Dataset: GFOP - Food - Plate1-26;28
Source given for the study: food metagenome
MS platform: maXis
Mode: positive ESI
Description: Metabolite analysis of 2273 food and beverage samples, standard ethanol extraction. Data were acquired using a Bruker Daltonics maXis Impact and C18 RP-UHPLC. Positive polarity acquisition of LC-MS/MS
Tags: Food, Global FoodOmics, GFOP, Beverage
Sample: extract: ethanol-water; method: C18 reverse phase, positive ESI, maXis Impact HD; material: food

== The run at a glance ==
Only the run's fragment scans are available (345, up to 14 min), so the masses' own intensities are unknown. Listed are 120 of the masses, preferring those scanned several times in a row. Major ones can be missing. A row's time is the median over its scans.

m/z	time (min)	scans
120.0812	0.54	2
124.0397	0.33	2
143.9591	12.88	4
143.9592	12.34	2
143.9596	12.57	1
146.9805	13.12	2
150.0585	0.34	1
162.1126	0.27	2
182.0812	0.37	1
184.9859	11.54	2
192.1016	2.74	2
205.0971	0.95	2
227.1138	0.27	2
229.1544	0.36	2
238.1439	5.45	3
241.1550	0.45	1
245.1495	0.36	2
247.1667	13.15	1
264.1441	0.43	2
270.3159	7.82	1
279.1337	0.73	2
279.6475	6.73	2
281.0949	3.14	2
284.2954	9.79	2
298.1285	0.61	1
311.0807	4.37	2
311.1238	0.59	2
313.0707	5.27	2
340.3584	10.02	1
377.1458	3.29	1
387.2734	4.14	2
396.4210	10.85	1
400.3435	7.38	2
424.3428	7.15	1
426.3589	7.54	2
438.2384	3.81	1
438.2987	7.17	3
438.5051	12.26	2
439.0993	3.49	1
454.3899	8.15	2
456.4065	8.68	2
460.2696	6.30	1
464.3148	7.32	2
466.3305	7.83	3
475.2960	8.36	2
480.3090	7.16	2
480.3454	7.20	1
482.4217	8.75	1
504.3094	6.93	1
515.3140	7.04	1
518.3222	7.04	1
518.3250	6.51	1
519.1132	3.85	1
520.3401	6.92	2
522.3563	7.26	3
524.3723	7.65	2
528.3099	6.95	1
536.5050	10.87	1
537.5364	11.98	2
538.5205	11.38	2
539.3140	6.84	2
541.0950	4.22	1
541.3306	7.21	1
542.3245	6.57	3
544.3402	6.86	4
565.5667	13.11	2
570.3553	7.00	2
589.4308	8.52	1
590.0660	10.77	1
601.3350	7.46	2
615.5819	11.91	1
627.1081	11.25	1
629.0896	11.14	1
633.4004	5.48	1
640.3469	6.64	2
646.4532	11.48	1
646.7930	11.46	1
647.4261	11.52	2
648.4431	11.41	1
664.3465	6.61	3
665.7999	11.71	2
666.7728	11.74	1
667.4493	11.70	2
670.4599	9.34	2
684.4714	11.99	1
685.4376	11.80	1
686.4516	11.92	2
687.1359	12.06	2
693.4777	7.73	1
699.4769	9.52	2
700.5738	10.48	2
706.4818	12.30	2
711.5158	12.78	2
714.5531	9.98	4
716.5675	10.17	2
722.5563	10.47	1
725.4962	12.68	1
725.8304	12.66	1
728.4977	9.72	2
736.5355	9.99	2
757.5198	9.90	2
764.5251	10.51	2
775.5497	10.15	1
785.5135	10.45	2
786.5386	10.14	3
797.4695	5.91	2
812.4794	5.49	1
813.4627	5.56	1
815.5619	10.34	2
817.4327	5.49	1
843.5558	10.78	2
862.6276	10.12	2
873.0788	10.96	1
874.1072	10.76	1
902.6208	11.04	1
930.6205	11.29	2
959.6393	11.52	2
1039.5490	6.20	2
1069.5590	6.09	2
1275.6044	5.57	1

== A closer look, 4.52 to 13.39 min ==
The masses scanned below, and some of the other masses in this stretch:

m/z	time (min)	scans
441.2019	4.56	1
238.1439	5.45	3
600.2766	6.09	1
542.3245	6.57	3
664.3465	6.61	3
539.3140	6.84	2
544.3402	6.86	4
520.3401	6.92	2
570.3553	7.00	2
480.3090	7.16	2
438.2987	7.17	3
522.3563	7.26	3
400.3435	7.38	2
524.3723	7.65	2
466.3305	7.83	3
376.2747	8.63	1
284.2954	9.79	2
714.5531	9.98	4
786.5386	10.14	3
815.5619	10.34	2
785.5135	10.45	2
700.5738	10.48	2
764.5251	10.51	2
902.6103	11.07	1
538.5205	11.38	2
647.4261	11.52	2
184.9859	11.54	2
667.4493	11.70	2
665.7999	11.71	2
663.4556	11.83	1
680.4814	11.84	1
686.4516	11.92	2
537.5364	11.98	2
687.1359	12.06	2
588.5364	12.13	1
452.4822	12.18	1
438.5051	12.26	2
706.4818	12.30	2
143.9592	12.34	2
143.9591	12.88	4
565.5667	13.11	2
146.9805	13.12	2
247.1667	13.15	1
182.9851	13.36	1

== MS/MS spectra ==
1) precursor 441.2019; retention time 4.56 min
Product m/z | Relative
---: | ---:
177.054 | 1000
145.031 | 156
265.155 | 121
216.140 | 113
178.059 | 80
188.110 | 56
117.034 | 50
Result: The ion is C24H29N2O6+. This scan alone may not settle the call.

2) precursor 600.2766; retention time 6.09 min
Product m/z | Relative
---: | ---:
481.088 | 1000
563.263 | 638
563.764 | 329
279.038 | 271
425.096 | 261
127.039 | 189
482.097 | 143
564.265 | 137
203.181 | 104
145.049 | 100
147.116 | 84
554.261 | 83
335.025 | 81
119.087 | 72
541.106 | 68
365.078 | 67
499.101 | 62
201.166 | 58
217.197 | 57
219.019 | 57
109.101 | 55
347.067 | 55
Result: Small ions: 119.087 C9H11+, 109.101 C8H13+.

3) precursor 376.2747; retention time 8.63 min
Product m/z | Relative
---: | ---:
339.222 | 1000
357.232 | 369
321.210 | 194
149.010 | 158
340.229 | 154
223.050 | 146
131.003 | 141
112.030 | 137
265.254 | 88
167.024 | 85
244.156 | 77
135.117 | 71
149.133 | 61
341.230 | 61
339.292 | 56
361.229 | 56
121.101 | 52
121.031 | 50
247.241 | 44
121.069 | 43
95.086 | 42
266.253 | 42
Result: Small ions: 149.133 C11H17+, 135.117 C10H15+, 121.101 C9H13+.

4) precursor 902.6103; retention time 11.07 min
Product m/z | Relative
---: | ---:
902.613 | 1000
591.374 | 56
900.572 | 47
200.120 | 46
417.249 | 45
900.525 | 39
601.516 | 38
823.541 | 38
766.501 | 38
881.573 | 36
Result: Best ion formula, uncertain: C48H89NO12P+. This scan alone may not settle the call.

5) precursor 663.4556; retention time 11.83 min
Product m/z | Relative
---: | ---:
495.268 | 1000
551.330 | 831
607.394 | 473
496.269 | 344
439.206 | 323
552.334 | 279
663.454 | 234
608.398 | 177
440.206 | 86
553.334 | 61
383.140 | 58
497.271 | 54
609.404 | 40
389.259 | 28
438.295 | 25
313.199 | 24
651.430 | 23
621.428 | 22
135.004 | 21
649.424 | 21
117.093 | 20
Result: [M+H]+ of Tris(2,4-di-tert-butylphenyl)phosphate (C42H63O4P); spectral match. CC(C)(C)c1ccc(OP(=O)(Oc2ccc(C(C)(C)C)cc2C(C)(C)C)Oc2ccc(C(C)(C)C)cc2C(C)(C)C)c(C(C)(C)C)c1. (Organic acids and derivatives / Organic phosphoric acids and derivatives).
Annotated peaks: 383.140 = C22H24O4P+ | 439.206 = C26H32O4P+ | 495.268 = C30H40O4P+ | 551.330 = C34H48O4P+ | 607.394 = C38H56O4P+ loss of C4H8 | 663.454 = precursor

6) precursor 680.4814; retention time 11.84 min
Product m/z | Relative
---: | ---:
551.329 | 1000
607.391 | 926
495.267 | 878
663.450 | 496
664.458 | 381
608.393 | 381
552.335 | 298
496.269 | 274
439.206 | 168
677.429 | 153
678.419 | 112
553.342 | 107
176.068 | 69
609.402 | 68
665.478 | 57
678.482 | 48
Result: Comes out with scan 5, and together they fit one molecule, C42H63O4P, as [M+H]+ there and [M+NH4]+ here. [M+NH4]+ of C42H63O4P, probably Tris(2,4-di-tert-butylphenyl)phosphate, CC(C)(C)c1ccc(OP(=O)(Oc2ccc(C(C)(C)C)cc2C(C)(C)C)Oc2ccc(C(C)(C)C)cc2C(C)(C)C)c(C(C)(C)C)c1. (p = 0.80). Class: Organic phosphoric acids and derivatives.
Annotated peaks: 439.206 = C26H32O4P+ | 495.267 = C30H40O4P+ | 551.329 = C34H48O4P+ | 553.342 = C34H50O4P+ | 607.391 = C38H56O4P+ loss of C4H11N
Ranked candidates for C42H63O4P [M+NH4]+: Tris(2,4-di-tert-butylphenyl)phosphate, CC(C)(C)c1ccc(OP(=O)(Oc2ccc(C(C)(C)C)cc2C(C)(C)C)Oc2ccc(C(C)(C)C)cc2C(C)(C)C)c(C(C)(C)C)c1 0.80 | not listed 0.20

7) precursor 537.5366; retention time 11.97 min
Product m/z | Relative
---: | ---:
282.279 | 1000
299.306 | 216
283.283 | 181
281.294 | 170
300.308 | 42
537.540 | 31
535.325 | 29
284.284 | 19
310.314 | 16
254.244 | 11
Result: Tentatively N-[2-(hexadecanoylamino)ethyl]hexadecanamide, CCCCCCCCCCCCCCCC(=O)NCCNC(=O)CCCCCCCCCCCCCCC or a related isomer (C34H68N2O2, [M+H]+). (p = 0.68). Class: Fatty Acyls.
Annotated peaks: 281.294 = C18H37N2+ | 282.279 = C18H36NO+ | 299.306 = C18H39N2O+ | 537.540 = precursor

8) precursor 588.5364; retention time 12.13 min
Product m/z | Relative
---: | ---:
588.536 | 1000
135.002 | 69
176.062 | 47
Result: Best ion formula, uncertain: C38H70NO3+. This scan alone may not settle the call.

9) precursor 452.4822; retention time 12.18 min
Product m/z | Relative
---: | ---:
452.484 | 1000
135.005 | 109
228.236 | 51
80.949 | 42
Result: The ion is C30H62NO+. This scan alone may not settle the call.

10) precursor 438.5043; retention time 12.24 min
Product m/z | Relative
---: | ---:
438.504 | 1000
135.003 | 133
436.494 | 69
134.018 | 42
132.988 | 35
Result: The ion is C30H64N+. This scan alone may not settle the call.

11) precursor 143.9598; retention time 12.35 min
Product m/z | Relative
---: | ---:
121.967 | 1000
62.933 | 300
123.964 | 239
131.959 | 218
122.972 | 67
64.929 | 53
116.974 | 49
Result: Reads as inorganic or metal-containing ion. (p = 0.80)

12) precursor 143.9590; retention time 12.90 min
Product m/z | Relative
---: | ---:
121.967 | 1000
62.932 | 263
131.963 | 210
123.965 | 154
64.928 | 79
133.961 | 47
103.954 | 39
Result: Reads as inorganic or metal-containing ion. (p = 0.80)

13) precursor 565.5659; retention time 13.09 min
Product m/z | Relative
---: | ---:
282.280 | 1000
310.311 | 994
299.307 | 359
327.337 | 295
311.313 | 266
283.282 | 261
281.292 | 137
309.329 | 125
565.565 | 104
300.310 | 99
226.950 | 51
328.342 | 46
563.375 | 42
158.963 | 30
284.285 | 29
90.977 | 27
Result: Best ion formula, uncertain: C36H73N2O2+. This spectrum alone may not be enough to confirm it. (p = 0.80).
Annotated peaks: 282.280 = C18H36NO+ | 299.307 = C18H39N2O+ | 310.311 = C20H40NO+ | 327.337 = C20H43N2O+ | 565.565 = precursor
Ranked candidates for C36H72N2O2 [M+H]+: N-[2-(hexadecanoylamino)ethyl]octadecanamide, CCCCCCCCCCCCCCCCCC(=O)NCCNC(=O)CCCCCCCCCCCCCCC 0.11 | CCCCCCCCCCCCCCCC(=O)NCCN(CC)C(=O)CCCCCCCCCCCCCCC (in silico) 0.05 | not listed 0.84

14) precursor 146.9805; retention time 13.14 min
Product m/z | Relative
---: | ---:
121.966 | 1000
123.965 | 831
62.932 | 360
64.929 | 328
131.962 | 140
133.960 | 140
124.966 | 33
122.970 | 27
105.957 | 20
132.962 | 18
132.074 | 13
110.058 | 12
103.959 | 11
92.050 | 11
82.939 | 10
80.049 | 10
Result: Reads as inorganic or metal-containing ion. (p = 0.80)

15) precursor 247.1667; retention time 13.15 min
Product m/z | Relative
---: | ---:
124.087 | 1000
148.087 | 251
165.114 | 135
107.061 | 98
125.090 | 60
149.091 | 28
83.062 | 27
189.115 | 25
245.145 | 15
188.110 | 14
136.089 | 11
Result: Best ion formula, uncertain: C12H19N6+. (p = 0.74).
Annotated peaks: 107.061 = C6H7N2+ | 124.087 = C6H10N3+ | 148.087 = C8H10N3+ loss of C4H9N3 | 165.114 = C8H13N4+ loss of C4H6N2

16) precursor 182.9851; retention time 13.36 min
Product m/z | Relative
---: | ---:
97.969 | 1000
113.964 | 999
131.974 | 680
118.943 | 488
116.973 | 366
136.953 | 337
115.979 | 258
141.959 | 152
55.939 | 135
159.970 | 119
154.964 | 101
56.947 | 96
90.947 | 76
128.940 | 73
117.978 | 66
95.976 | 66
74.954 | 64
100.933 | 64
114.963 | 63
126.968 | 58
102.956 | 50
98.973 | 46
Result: Reads as inorganic or metal-containing ion. (p = 0.80)

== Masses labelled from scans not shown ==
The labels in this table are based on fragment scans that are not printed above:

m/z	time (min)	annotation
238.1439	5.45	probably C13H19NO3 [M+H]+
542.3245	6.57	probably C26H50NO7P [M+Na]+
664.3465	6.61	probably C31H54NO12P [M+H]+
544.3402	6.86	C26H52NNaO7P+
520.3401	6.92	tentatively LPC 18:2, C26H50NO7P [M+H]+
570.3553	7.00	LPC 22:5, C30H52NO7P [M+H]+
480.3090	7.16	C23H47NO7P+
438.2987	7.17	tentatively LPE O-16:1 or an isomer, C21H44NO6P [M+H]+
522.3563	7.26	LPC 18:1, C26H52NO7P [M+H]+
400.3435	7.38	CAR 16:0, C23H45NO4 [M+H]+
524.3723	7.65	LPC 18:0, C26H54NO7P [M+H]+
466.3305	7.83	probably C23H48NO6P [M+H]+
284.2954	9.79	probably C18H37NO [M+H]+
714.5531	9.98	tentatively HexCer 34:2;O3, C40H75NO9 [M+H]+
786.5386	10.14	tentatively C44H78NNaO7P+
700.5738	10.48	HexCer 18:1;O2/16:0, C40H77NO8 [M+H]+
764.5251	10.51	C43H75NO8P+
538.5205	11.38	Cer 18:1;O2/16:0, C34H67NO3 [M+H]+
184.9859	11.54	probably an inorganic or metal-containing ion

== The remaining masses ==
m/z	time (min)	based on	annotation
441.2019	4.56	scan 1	probably C24H29N2O6+
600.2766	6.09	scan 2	unlabelled
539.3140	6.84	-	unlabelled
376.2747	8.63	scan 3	unlabelled
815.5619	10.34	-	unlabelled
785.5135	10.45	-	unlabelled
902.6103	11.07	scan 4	tentatively C48H89NO12P+
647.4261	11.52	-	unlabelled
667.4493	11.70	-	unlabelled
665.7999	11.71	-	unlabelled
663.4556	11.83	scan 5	putatively Tris(2,4-di-tert-butylphenyl)phosphate, C42H63O4P [M+H]+, usually a lab contaminant
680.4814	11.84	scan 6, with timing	probably [M+NH4]+ of the molecule that gives 663.4556 (putatively Tris(2,4-di-tert-butylphenyl)phosphate), usually a lab contaminant
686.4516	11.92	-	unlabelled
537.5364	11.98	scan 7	tentatively N-[2-(hexadecanoylamino)ethyl]hexadecanamide or an isomer, C34H68N2O2 [M+H]+, usually a lab contaminant
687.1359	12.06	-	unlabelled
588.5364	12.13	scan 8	tentatively C38H70NO3+
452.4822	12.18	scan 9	probably C30H62NO+
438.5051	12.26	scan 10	probably C30H64N+
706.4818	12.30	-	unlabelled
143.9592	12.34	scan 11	probably an inorganic or metal-containing ion
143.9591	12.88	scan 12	probably an inorganic or metal-containing ion
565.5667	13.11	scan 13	tentatively C36H73N2O2+
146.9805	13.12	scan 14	probably an inorganic or metal-containing ion
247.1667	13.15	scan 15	tentatively C12H19N6+
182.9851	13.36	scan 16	probably an inorganic or metal-containing ion

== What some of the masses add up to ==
- At 11.83 min, 2 masses probably come from one molecule, putatively Tris(2,4-di-tert-butylphenyl)phosphate (C42H63O4P), usually a lab contaminant: 663.4556 [M+H]+ and 680.4814 [M+NH4]+.